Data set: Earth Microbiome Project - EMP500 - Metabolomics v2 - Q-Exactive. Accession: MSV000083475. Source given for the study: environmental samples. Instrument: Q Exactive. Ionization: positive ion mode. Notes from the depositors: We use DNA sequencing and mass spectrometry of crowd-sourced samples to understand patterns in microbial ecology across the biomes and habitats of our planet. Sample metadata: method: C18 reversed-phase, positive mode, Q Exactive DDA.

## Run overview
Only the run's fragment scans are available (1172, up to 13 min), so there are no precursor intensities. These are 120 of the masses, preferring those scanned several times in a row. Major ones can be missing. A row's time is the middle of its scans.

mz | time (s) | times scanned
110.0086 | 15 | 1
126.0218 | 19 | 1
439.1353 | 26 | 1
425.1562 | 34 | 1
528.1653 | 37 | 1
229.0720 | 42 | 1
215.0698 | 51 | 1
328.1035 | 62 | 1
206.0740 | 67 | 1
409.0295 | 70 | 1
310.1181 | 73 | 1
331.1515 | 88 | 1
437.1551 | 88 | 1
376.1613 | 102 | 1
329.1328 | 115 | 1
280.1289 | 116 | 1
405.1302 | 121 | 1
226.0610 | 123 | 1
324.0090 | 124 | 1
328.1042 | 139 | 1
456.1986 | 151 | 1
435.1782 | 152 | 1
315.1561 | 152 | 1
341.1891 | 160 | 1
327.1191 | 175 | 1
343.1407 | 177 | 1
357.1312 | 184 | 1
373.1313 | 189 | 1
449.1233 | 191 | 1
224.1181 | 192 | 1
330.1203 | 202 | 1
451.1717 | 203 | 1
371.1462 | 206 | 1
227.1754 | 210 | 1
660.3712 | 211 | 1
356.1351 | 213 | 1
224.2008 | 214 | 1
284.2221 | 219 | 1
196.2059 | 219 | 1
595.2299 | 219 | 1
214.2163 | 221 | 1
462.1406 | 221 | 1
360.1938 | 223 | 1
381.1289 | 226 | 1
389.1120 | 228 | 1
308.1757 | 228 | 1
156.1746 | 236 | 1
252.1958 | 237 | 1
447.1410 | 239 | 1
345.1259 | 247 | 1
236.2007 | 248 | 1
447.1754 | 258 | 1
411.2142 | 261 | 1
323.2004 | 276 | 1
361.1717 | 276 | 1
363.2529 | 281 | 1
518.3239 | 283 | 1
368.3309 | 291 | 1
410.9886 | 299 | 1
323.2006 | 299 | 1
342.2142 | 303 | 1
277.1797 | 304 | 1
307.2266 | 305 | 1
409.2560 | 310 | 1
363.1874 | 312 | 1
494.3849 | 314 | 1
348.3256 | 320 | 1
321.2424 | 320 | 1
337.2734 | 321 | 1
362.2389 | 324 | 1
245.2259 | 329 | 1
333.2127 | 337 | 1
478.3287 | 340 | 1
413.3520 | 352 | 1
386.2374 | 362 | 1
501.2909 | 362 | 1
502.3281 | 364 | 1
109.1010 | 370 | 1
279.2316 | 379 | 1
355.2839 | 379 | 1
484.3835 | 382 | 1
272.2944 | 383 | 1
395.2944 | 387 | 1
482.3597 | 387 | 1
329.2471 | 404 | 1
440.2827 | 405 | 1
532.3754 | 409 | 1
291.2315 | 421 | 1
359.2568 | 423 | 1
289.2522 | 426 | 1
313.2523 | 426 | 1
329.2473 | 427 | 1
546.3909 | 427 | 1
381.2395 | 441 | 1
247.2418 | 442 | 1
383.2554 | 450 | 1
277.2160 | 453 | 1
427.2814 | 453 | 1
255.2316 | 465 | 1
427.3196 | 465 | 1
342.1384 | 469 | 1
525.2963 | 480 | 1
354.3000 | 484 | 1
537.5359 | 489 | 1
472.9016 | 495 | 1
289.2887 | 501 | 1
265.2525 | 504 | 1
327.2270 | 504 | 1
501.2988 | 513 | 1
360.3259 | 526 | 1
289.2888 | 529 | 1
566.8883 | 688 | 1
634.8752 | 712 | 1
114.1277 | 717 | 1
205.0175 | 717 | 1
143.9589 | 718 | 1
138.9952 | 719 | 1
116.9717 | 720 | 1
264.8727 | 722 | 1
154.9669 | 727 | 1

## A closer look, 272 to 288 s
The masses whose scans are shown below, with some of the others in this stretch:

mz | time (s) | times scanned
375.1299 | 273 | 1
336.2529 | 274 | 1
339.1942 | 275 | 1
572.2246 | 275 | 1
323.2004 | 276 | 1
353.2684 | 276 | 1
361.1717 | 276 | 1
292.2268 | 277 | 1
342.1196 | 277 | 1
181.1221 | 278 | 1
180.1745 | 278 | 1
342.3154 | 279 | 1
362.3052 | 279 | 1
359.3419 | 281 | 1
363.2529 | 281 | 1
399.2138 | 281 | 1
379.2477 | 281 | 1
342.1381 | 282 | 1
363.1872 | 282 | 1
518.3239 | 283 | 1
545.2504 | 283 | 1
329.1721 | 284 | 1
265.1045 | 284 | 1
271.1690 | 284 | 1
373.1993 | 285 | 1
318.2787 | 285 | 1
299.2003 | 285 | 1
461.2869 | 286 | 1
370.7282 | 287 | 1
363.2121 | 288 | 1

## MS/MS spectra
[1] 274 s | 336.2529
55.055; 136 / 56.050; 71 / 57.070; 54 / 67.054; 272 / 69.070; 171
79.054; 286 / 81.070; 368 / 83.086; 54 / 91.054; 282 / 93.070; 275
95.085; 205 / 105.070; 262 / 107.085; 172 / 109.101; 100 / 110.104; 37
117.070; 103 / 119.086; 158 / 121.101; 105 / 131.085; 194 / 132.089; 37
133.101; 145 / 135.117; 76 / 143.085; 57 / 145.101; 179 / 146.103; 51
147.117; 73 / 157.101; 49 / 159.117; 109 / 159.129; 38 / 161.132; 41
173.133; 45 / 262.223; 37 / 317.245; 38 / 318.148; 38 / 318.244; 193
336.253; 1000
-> Ion formula C20H34NO3+; adduct and structure open.
Annotated peaks: 55.055 = C4H7+; 56.050 = C3H6N+; 57.070 = C4H9+; 67.054 = C5H7+; 69.070 = C5H9+; 79.054 = C6H7+; 81.070 = C6H9+; 83.086 = C6H11+; 91.054 = C7H7+; 93.070 = C7H9+; 95.085 = C7H11+; 105.070 = C8H9+; 107.085 = C8H11+; 109.101 = C8H13+; 117.070 = C9H9+; 119.086 = C9H11+; 121.101 = C9H13+; 131.085 = C10H11+; 133.101 = C10H13+; 135.117 = C10H15+; 143.085 = C11H11+; 145.101 = C11H13+ (C9H21NO3 lost); 147.117 = C11H15+ (C9H19NO3 lost); 157.101 = C12H13+; 159.117 = C12H15+ (C8H19NO3 lost); 161.132 = C12H17+ (C8H17NO3 lost); 173.133 = C13H17+ (C7H17NO3 lost); 336.253 = C20H34NO3+ precursor

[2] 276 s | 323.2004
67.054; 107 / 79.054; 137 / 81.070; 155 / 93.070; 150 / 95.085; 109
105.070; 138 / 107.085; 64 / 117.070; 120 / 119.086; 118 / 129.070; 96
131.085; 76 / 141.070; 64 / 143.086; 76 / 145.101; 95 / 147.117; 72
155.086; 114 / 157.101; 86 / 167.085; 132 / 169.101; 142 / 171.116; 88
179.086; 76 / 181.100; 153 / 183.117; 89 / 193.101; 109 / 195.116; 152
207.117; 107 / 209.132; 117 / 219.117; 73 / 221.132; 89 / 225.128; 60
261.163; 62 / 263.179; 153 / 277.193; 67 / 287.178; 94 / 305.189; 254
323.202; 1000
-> Ion formula C22H27O2+; adduct and structure open.
Annotated peaks: 67.054 = C5H7+; 79.054 = C6H7+; 81.070 = C6H9+; 93.070 = C7H9+; 95.085 = C7H11+; 105.070 = C8H9+; 107.085 = C8H11+; 117.070 = C9H9+; 119.086 = C9H11+; 129.070 = C10H9+ (C12H18O2 lost); 131.085 = C10H11+ (C12H16O2 lost); 141.070 = C11H9+ (C11H18O2 lost); 143.086 = C11H11+ (C11H16O2 lost); 145.101 = C11H13+ (C11H14O2 lost); 147.117 = C11H15+ (C11H12O2 lost); 155.086 = C12H11+ (C10H16O2 lost); 157.101 = C12H13+ (C10H14O2 lost); 167.085 = C13H11+ (C9H16O2 lost); 169.101 = C13H13+ (C9H14O2 lost); 171.116 = C13H15+ (C9H12O2 lost); 179.086 = C14H11+ (C8H16O2 lost); 181.100 = C14H13+ (C8H14O2 lost); 183.117 = C14H15+ (C8H12O2 lost); 193.101 = C15H13+ (C7H14O2 lost); 195.116 = C15H15+ (C7H12O2 lost); 207.117 = C16H15+ (C6H12O2 lost); 209.132 = C16H17+ (C6H10O2 lost); 219.117 = C17H15+ (C5H12O2 lost); 221.132 = C17H17+ (C5H10O2 lost); 225.128 = C16H17O+ (C6H10O lost); 261.163 = C20H21+ (C2H6O2 lost); 263.179 = C20H23+ (C2H4O2 lost); 287.178 = C22H23+ (2 H2O lost); 305.189 = C22H25O+ (H2O lost); 323.202 = C22H27O2+ precursor

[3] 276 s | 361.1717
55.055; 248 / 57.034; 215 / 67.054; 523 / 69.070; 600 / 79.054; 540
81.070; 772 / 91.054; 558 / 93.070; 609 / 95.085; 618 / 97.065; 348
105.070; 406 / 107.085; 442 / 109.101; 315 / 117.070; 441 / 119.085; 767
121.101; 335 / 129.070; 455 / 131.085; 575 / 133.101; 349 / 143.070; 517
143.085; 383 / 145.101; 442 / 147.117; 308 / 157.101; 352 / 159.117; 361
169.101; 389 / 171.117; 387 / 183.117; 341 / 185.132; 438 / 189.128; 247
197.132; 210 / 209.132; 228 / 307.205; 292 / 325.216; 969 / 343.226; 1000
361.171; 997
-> Small ions: 171.117 C13H15+, 169.101 C13H13+, 159.117 C12H15+, 157.101 C12H13+, 147.117 C11H15+, 145.101 C11H13+, 143.085 C11H11+, 143.070 C7H11O3+, 133.101 C10H13+, 131.085 C10H11+, 129.070 C10H9+, 121.101 C9H13+, 119.085 C9H11+, 117.070 C9H9+, 109.101 C8H13+, 107.085 C8H11+, 105.070 C8H9+, 97.065 C6H9O+, 95.085 C7H11+, 93.070 C7H9+, 91.054 C7H7+, 81.070 C6H9+, 79.054 C6H7+, 69.070 C5H9+, 67.054 C5H7+.

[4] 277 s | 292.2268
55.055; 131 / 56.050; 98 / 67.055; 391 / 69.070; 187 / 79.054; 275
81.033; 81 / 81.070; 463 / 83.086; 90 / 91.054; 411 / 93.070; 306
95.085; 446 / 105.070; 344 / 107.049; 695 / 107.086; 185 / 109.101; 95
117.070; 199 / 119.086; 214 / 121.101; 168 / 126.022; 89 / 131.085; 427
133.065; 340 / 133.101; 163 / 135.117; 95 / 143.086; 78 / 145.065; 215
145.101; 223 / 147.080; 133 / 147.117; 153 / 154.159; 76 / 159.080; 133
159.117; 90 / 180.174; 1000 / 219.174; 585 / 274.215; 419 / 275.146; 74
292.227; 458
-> Ion formula C18H30NO2+; adduct and structure open.
Annotated peaks: 55.055 = C4H7+; 56.050 = C3H6N+; 67.055 = C5H7+; 69.070 = C5H9+; 79.054 = C6H7+; 81.033 = C5H5O+; 81.070 = C6H9+; 83.086 = C6H11+; 91.054 = C7H7+; 93.070 = C7H9+ (C11H21NO2 lost); 95.085 = C7H11+ (C11H19NO2 lost); 105.070 = C8H9+ (C10H21NO2 lost); 107.049 = C7H7O+ (C11H23NO lost); 107.086 = C8H11+ (C10H19NO2 lost); 109.101 = C8H13+ (C10H17NO2 lost); 117.070 = C9H9+ (C9H21NO2 lost); 119.086 = C9H11+ (C9H19NO2 lost); 121.101 = C9H13+ (C9H17NO2 lost); 131.085 = C10H11+ (C8H19NO2 lost); 133.065 = C9H9O+ (C9H21NO lost); 133.101 = C10H13+ (C8H17NO2 lost); 135.117 = C10H15+ (C8H15NO2 lost); 143.086 = C11H11+; 145.065 = C10H9O+; 145.101 = C11H13+ (C7H17NO2 lost); 147.080 = C10H11O+ (C8H19NO lost); 147.117 = C11H15+ (C7H15NO2 lost); 154.159 = C10H20N+ (C8H10O2 lost); 159.080 = C11H11O+; 159.117 = C12H15+ (C6H15NO2 lost); 180.174 = C12H22N+ (C6H8O2 lost); 219.174 = C15H23O+ (C3H7NO lost); 292.227 = C18H30NO2+ precursor

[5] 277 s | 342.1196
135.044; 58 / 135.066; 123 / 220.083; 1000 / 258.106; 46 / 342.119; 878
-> C16H16N5O4+; most likely C16H15N5O4 as [M+H]+. No structure assigned.
Annotated peaks: 135.044 = C8H7O2+; 135.066 = C6H7N4+; 220.083 = C9H10N5O2+ (C7H6O2 lost); 342.119 = C16H16N5O4+ precursor
Chance of each structure for C16H15N5O4 [M+H]+: clathridine A, CN1C(=O)N=C(Nc2nc(Cc3ccc4c(c3)OCO4)cn2C)C1=O: 32%; CNC1=NC(=Nc2nc(Cc3ccc4c(c3)OCO4)cn2C)C(=O)O1: 20%; none of these: 48%

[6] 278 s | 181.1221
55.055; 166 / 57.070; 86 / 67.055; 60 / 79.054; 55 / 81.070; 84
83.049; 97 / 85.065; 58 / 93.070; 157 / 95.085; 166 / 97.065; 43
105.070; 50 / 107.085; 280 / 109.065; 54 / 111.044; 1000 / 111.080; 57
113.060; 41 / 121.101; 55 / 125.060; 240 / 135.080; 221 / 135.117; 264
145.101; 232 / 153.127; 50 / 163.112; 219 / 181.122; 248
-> C11H17O2+; most likely C11H16O2 as [M+H]+. No structure assigned.
Annotated peaks: 55.055 = C4H7+ (C7H10O2 lost); 57.070 = C4H9+ (C7H8O2 lost); 67.055 = C5H7+ (C6H10O2 lost); 79.054 = C6H7+ (C5H10O2 lost); 81.070 = C6H9+ (C5H8O2 lost); 83.049 = C5H7O+ (C6H10O lost); 85.065 = C5H9O+ (C6H8O lost); 93.070 = C7H9+ (C4H8O2 lost); 95.085 = C7H11+ (C4H6O2 lost); 97.065 = C6H9O+ (C5H8O lost); 105.070 = C8H9+ (C3H8O2 lost); 107.085 = C8H11+ (C3H6O2 lost); 109.065 = C7H9O+ (C4H8O lost); 111.044 = C6H7O2+ (C5H10 lost); 111.080 = C7H11O+ (C4H6O lost); 113.060 = C6H9O2+ (C5H8 lost); 121.101 = C9H13+ (C2H4O2 lost); 125.060 = C7H9O2+ (C4H8 lost); 135.080 = C9H11O+ (C2H6O lost); 135.117 = C10H15+ (CH2O2 lost); 145.101 = C11H13+ (2 H2O lost); 153.127 = C10H17O+ (CO lost); 163.112 = C11H15O+ (H2O lost); 181.122 = C11H17O2+ precursor

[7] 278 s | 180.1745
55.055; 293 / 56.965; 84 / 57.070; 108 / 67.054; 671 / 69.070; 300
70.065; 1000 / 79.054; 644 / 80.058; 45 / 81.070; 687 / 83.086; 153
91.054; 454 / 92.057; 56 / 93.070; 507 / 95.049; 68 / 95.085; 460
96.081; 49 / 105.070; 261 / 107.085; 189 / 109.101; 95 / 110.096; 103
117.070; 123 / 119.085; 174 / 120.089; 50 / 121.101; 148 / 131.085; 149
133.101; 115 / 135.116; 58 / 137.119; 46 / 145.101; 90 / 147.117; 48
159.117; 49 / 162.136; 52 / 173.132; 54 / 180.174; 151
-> Ion formula C12H22N+; adduct and structure open.
Annotated peaks: 55.055 = C4H7+ (C8H15N lost); 57.070 = C4H9+ (C8H13N lost); 67.054 = C5H7+ (C7H15N lost); 69.070 = C5H9+ (C7H13N lost); 70.065 = C4H8N+ (C8H14 lost); 79.054 = C6H7+ (C6H15N lost); 81.070 = C6H9+ (C6H13N lost); 83.086 = C6H11+ (C6H11N lost); 91.054 = C7H7+; 93.070 = C7H9+ (C5H13N lost); 95.085 = C7H11+ (C5H11N lost); 96.081 = C6H10N+ (C6H12 lost); 107.085 = C8H11+ (C4H11N lost); 109.101 = C8H13+ (C4H9N lost); 110.096 = C7H12N+ (C5H10 lost); 121.101 = C9H13+ (C3H9N lost); 135.116 = C10H15+ (C2H7N lost); 180.174 = C12H22N+ precursor

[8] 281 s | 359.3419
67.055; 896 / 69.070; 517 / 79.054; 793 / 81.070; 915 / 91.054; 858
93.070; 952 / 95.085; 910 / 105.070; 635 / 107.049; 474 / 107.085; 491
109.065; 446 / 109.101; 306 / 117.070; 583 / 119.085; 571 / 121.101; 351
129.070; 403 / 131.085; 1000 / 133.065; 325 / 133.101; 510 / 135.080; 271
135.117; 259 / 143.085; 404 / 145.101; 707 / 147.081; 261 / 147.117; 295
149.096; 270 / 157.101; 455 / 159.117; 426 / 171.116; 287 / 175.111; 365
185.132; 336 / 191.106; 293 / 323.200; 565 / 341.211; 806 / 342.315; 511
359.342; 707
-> C24H43N2+; most likely C24H42N2 as [M+H]+. No structure assigned.
Annotated peaks: 67.055 = C5H7+; 69.070 = C5H9+; 79.054 = C6H7+; 81.070 = C6H9+; 91.054 = C7H7+; 93.070 = C7H9+; 95.085 = C7H11+; 105.070 = C8H9+; 107.085 = C8H11+; 109.101 = C8H13+; 117.070 = C9H9+; 119.085 = C9H11+; 121.101 = C9H13+; 129.070 = C10H9+; 131.085 = C10H11+; 133.101 = C10H13+; 135.117 = C10H15+; 143.085 = C11H11+; 145.101 = C11H13+; 147.117 = C11H15+; 157.101 = C12H13+; 159.117 = C12H15+; 171.116 = C13H15+; 185.132 = C14H17+; 342.315 = C24H40N+ (NH3 lost); 359.342 = C24H43N2+ precursor

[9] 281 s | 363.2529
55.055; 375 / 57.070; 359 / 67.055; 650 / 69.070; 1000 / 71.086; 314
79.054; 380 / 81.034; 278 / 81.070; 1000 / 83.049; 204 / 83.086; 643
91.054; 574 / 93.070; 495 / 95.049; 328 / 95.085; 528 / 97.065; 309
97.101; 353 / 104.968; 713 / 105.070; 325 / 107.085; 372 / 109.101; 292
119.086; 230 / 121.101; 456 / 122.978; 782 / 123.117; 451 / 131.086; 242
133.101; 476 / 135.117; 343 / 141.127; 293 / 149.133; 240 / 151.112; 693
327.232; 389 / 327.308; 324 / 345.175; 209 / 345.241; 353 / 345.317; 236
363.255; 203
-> Ion formula C22H35O4+; adduct and structure open.
Annotated peaks: 55.055 = C4H7+; 57.070 = C4H9+; 67.055 = C5H7+; 69.070 = C5H9+; 71.086 = C5H11+; 79.054 = C6H7+; 81.034 = C5H5O+; 81.070 = C6H9+; 83.049 = C5H7O+; 83.086 = C6H11+; 91.054 = C7H7+; 93.070 = C7H9+; 95.049 = C6H7O+; 95.085 = C7H11+; 97.065 = C6H9O+; 97.101 = C7H13+; 105.070 = C8H9+; 107.085 = C8H11+; 109.101 = C8H13+; 119.086 = C9H11+; 121.101 = C9H13+; 123.117 = C9H15+; 131.086 = C10H11+; 133.101 = C10H13+; 135.117 = C10H15+; 141.127 = C9H17O+; 149.133 = C11H17+; 151.112 = C10H15O+; 327.232 = C22H31O2+ (2 H2O lost); 363.255 = C22H35O4+ precursor

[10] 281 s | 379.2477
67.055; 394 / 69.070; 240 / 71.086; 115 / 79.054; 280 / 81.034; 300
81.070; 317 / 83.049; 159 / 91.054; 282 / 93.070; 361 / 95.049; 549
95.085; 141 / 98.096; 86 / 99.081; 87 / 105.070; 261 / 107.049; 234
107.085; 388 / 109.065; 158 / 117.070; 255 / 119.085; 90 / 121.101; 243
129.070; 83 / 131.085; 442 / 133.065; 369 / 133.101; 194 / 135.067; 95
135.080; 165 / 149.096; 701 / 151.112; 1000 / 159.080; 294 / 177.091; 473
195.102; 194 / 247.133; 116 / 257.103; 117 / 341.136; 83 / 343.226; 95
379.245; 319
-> C22H35O5+; most likely C22H34O5 as [M+H]+. No structure assigned.
Annotated peaks: 67.055 = C5H7+; 69.070 = C5H9+; 71.086 = C5H11+; 79.054 = C6H7+; 81.034 = C5H5O+; 81.070 = C6H9+; 83.049 = C5H7O+; 91.054 = C7H7+; 93.070 = C7H9+; 95.049 = C6H7O+; 95.085 = C7H11+; 99.081 = C6H11O+; 105.070 = C8H9+; 107.049 = C7H7O+; 107.085 = C8H11+; 109.065 = C7H9O+; 117.070 = C9H9+; 119.085 = C9H11+; 121.101 = C9H13+; 129.070 = C10H9+; 131.085 = C10H11+; 133.065 = C9H9O+; 133.101 = C10H13+; 135.080 = C9H11O+; 149.096 = C10H13O+; 151.112 = C10H15O+; 159.080 = C11H11O+; 177.091 = C11H13O2+; 195.102 = C11H15O3+ (C11H20O2 lost); 247.133 = C15H19O3+ (C7H16O2 lost); 343.226 = C22H31O3+ (2 H2O lost); 379.245 = C22H35O5+ precursor

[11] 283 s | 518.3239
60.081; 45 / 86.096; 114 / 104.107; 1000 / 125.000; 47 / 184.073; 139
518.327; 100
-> C26H49NO7P+; most likely C26H48NO7P as [M+H]+. No structure assigned. Class: Glycerophospholipids.
Annotated peaks: 60.081 = C3H10N+; 86.096 = C5H12N+; 104.107 = C5H14NO+; 125.000 = C2H6O4P+; 184.073 = C5H15NO4P+; 518.327 = C26H49NO7P+ precursor

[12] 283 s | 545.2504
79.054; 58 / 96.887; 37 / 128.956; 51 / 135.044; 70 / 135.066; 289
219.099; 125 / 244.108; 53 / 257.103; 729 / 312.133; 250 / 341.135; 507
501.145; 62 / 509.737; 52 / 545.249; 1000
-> Ranked ion formulas (unconfirmed): C29H33N6O5+, score 0.09. Small ions: 135.066 C6H7N4+, 79.054 C6H7+.

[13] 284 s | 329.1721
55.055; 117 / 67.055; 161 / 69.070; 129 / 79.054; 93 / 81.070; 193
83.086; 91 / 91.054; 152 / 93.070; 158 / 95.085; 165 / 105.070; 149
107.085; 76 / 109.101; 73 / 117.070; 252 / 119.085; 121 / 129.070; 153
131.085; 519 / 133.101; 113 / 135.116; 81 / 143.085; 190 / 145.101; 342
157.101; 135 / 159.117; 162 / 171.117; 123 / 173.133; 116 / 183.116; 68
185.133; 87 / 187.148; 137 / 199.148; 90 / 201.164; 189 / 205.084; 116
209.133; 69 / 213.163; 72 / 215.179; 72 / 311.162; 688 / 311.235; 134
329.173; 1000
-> Tentative composition C18H26NaO4+.
Annotated peaks: 55.055 = C4H7+; 67.055 = C5H7+; 69.070 = C5H9+; 79.054 = C6H7+; 81.070 = C6H9+; 83.086 = C6H11+; 91.054 = C7H7+; 93.070 = C7H9+; 95.085 = C7H11+; 105.070 = C8H9+; 107.085 = C8H11+; 109.101 = C8H13+; 117.070 = C9H9+; 119.085 = C9H11+; 129.070 = C10H9+; 131.085 = C10H11+ (C8H15NaO4 lost); 133.101 = C10H13+ (C8H13NaO4 lost); 135.116 = C10H15+ (C8H11NaO4 lost); 143.085 = C11H11+ (C7H15NaO4 lost); 145.101 = C11H13+ (C7H13NaO4 lost); 157.101 = C12H13+ (C6H13NaO4 lost); 159.117 = C12H15+ (C6H11NaO4 lost); 171.117 = C13H15+ (C5H11NaO4 lost); 183.116 = C14H15+; 185.133 = C14H17+ (C4H9NaO4 lost); 187.148 = C14H19+ (C4H7NaO4 lost); 199.148 = C15H19+ (C3H7NaO4 lost); 201.164 = C15H21+ (C3H5NaO4 lost); 205.084 = C10H14NaO3+ (C8H12O lost); 209.133 = C16H17+; 213.163 = C16H21+ (C2H5NaO4 lost); 215.179 = C16H23+ (C2H3NaO4 lost); 311.162 = C18H24NaO3+ (H2O lost); 329.173 = C18H26NaO4+ precursor

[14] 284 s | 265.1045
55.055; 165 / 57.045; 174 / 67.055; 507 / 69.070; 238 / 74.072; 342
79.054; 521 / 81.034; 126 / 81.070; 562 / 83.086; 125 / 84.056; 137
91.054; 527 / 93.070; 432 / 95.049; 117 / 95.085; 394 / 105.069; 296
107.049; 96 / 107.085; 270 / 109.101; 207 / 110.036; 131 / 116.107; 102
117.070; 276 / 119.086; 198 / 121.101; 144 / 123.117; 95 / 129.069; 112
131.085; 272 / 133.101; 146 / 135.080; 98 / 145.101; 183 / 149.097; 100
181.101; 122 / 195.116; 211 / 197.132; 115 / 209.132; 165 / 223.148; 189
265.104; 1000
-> Tentative composition C12H18NaO5+.
Annotated peaks: 55.055 = C4H7+; 67.055 = C5H7+ (C7H11NaO5 lost); 69.070 = C5H9+ (C7H9NaO5 lost); 79.054 = C6H7+ (C6H11NaO5 lost); 81.034 = C5H5O+ (C7H13NaO4 lost); 81.070 = C6H9+ (C6H9NaO5 lost); 83.086 = C6H11+ (C6H7NaO5 lost); 91.054 = C7H7+ (C5H11NaO5 lost); 93.070 = C7H9+ (C5H9NaO5 lost); 95.049 = C6H7O+ (C6H11NaO4 lost); 95.085 = C7H11+ (C5H7NaO5 lost); 105.069 = C8H9+ (C4H9NaO5 lost); 107.049 = C7H7O+ (C5H11NaO4 lost); 107.085 = C8H11+ (C4H7NaO5 lost); 109.101 = C8H13+ (C4H5NaO5 lost); 110.036 = C6H6O2+•; 117.070 = C9H9+; 119.086 = C9H11+ (C3H7NaO5 lost); 121.101 = C9H13+ (C3H5NaO5 lost); 123.117 = C9H15+ (C3H3NaO5 lost); 129.069 = C10H9+; 131.085 = C10H11+; 133.101 = C10H13+ (C2H5NaO5 lost); 135.080 = C9H11O+ (C3H7NaO4 lost); 145.101 = C11H13+; 149.097 = C10H13O+ (C2H5NaO4 lost); 265.104 = C12H18NaO5+ precursor

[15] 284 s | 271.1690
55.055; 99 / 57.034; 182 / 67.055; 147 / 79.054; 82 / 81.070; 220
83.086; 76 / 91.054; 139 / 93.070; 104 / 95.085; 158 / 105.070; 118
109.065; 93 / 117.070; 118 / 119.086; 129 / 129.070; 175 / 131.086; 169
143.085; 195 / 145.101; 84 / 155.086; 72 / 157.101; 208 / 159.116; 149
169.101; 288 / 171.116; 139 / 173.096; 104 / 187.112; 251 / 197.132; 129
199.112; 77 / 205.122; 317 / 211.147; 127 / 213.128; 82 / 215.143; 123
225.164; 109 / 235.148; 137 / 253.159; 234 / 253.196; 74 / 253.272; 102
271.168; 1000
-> Ion formula C18H23O2+; adduct and structure open.
Annotated peaks: 55.055 = C4H7+; 57.034 = C3H5O+; 67.055 = C5H7+; 79.054 = C6H7+ (C12H16O2 lost); 81.070 = C6H9+ (C12H14O2 lost); 83.086 = C6H11+ (C12H12O2 lost); 91.054 = C7H7+ (C11H16O2 lost); 93.070 = C7H9+ (C11H14O2 lost); 95.085 = C7H11+ (C11H12O2 lost); 105.070 = C8H9+ (C10H14O2 lost); 109.065 = C7H9O+ (C11H14O lost); 117.070 = C9H9+ (C9H14O2 lost); 119.086 = C9H11+ (C9H12O2 lost); 129.070 = C10H9+ (C8H14O2 lost); 131.086 = C10H11+ (C8H12O2 lost); 143.085 = C11H11+ (C7H12O2 lost); 145.101 = C11H13+ (C7H10O2 lost); 155.086 = C12H11+ (C6H12O2 lost); 157.101 = C12H13+ (C6H10O2 lost); 159.116 = C12H15+ (C6H8O2 lost); 169.101 = C13H13+ (C5H10O2 lost); 171.116 = C13H15+ (C5H8O2 lost); 173.096 = C12H13O+ (C6H10O lost); 187.112 = C13H15O+ (C5H8O lost); 197.132 = C15H17+ (C3H6O2 lost); 199.112 = C14H15O+ (C4H8O lost); 205.122 = C13H17O2+ (C5H6 lost); 211.147 = C16H19+ (C2H4O2 lost); 213.128 = C15H17O+ (C3H6O lost); 215.143 = C15H19O+ (C3H4O lost); 225.164 = C17H21+ (CH2O2 lost); 235.148 = C18H19+ (2 H2O lost); 253.159 = C18H21O+ (H2O lost); 271.168 = C18H23O2+ precursor

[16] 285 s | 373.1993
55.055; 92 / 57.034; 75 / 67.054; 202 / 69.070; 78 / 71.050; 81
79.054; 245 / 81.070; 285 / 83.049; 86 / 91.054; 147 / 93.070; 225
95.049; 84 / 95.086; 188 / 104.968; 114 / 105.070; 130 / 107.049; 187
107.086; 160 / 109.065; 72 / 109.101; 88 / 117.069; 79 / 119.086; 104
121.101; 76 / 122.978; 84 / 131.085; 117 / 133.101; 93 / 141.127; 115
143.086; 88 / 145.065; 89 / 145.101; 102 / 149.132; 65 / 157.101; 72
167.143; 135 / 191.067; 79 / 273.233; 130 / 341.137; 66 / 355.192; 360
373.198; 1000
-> Tentative composition C22H29O5+. This ion alone may not settle the call.
Annotated peaks: 55.055 = C4H7+; 57.034 = C3H5O+; 67.054 = C5H7+; 69.070 = C5H9+; 71.050 = C4H7O+; 79.054 = C6H7+; 81.070 = C6H9+; 83.049 = C5H7O+; 91.054 = C7H7+; 93.070 = C7H9+; 95.049 = C6H7O+; 95.086 = C7H11+; 105.070 = C8H9+; 107.049 = C7H7O+; 107.086 = C8H11+; 109.065 = C7H9O+; 109.101 = C8H13+; 117.069 = C9H9+; 119.086 = C9H11+; 121.101 = C9H13+; 131.085 = C10H11+; 133.101 = C10H13+; 141.127 = C9H17O+; 143.086 = C11H11+; 145.065 = C10H9O+; 145.101 = C11H13+; 149.132 = C11H17+; 157.101 = C12H13+; 167.143 = C11H19O+; 373.198 = C22H29O5+ precursor

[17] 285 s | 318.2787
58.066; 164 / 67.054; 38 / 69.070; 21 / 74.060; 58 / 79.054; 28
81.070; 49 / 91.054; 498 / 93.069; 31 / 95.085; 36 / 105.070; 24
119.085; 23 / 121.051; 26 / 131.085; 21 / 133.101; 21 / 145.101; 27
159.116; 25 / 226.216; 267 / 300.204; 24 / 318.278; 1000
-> Ion formula C21H36NO+; adduct and structure open. Class: Benzene and substituted derivatives.
Annotated peaks: 58.066 = C3H8N+; 67.054 = C5H7+; 69.070 = C5H9+; 74.060 = C3H8NO+; 79.054 = C6H7+; 81.070 = C6H9+; 91.054 = C7H7+; 93.069 = C7H9+; 95.085 = C7H11+; 105.070 = C8H9+; 119.085 = C9H11+ (C12H25NO lost); 131.085 = C10H11+ (C11H25NO lost); 133.101 = C10H13+ (C11H23NO lost); 145.101 = C11H13+ (C10H23NO lost); 159.116 = C12H15+ (C9H21NO lost); 226.216 = C14H28NO+ (C7H8 lost); 318.278 = C21H36NO+ precursor

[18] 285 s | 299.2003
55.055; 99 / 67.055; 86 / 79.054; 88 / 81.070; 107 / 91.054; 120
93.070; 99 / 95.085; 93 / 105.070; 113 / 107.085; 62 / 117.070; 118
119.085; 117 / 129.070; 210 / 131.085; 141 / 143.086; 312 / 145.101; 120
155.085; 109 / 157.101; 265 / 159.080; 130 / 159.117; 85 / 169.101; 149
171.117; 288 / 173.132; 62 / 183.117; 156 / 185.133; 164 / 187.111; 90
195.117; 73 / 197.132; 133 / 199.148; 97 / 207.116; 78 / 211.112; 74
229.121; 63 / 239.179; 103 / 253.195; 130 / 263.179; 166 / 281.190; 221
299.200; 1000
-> Ion formula C20H27O2+; adduct and structure open.
Annotated peaks: 55.055 = C4H7+; 67.055 = C5H7+; 79.054 = C6H7+; 81.070 = C6H9+; 91.054 = C7H7+; 93.070 = C7H9+; 95.085 = C7H11+; 105.070 = C8H9+ (C12H18O2 lost); 107.085 = C8H11+ (C12H16O2 lost); 117.070 = C9H9+ (C11H18O2 lost); 119.085 = C9H11+ (C11H16O2 lost); 129.070 = C10H9+ (C10H18O2 lost); 131.085 = C10H11+ (C10H16O2 lost); 143.086 = C11H11+ (C9H16O2 lost); 145.101 = C11H13+ (C9H14O2 lost); 155.085 = C12H11+ (C8H16O2 lost); 157.101 = C12H13+ (C8H14O2 lost); 159.080 = C11H11O+ (C9H16O lost); 159.117 = C12H15+ (C8H12O2 lost); 169.101 = C13H13+ (C7H14O2 lost); 171.117 = C13H15+ (C7H12O2 lost); 173.132 = C13H17+ (C7H10O2 lost); 183.117 = C14H15+ (C6H12O2 lost); 185.133 = C14H17+ (C6H10O2 lost); 187.111 = C13H15O+ (C7H12O lost); 195.117 = C15H15+ (C5H12O2 lost); 197.132 = C15H17+ (C5H10O2 lost); 199.148 = C15H19+ (C5H8O2 lost); 211.112 = C15H15O+ (C5H12O lost); 229.121 = C15H17O2+ (C5H10 lost); 239.179 = C18H23+ (C2H4O2 lost); 253.195 = C19H25+ (CH2O2 lost); 263.179 = C20H23+ (2 H2O lost); 281.190 = C20H25O+ (H2O lost); 299.200 = C20H27O2+ precursor

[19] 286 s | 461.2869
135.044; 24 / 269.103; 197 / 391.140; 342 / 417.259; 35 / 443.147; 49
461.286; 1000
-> Ion formula C25H42NaO6+; adduct and structure open. This ion alone may not settle the call.

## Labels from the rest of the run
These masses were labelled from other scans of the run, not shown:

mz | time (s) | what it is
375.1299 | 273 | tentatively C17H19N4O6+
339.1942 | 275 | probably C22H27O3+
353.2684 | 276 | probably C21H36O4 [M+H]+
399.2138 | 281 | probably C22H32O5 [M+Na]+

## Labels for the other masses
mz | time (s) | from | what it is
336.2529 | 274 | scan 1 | C20H34NO3+
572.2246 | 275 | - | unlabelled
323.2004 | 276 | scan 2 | C22H27O2+
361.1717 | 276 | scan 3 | unlabelled
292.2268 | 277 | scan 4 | C18H30NO2+
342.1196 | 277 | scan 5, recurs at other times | probably C16H15N5O4 [M+H]+ (perhaps background, or a peak's tail)
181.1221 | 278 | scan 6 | probably C11H16O2 [M+H]+
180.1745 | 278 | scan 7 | C12H22N+
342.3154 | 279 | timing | probably [M+H-NH3]+ of the molecule that gives 359.3419 (C24H42N2)
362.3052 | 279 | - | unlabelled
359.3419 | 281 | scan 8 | probably C24H42N2 [M+H]+
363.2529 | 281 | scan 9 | C22H35O4+
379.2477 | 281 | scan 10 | probably C22H34O5 [M+H]+
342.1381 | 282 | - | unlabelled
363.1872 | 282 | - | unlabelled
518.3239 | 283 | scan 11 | probably C26H48NO7P [M+H]+
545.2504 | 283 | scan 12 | unlabelled
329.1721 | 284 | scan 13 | tentatively C18H26NaO4+
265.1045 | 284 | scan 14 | tentatively C12H18NaO5+
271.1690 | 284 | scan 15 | C18H23O2+
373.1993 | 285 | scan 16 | tentatively C22H29O5+
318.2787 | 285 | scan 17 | C21H36NO+
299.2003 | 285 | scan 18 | C20H27O2+
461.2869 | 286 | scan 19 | probably C25H42NaO6+
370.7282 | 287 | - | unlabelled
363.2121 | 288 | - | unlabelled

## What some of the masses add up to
- At 281 s, 2 masses probably come from one molecule, C24H42N2: 359.3419 [M+H]+ and 342.3154 [M+H-NH3]+.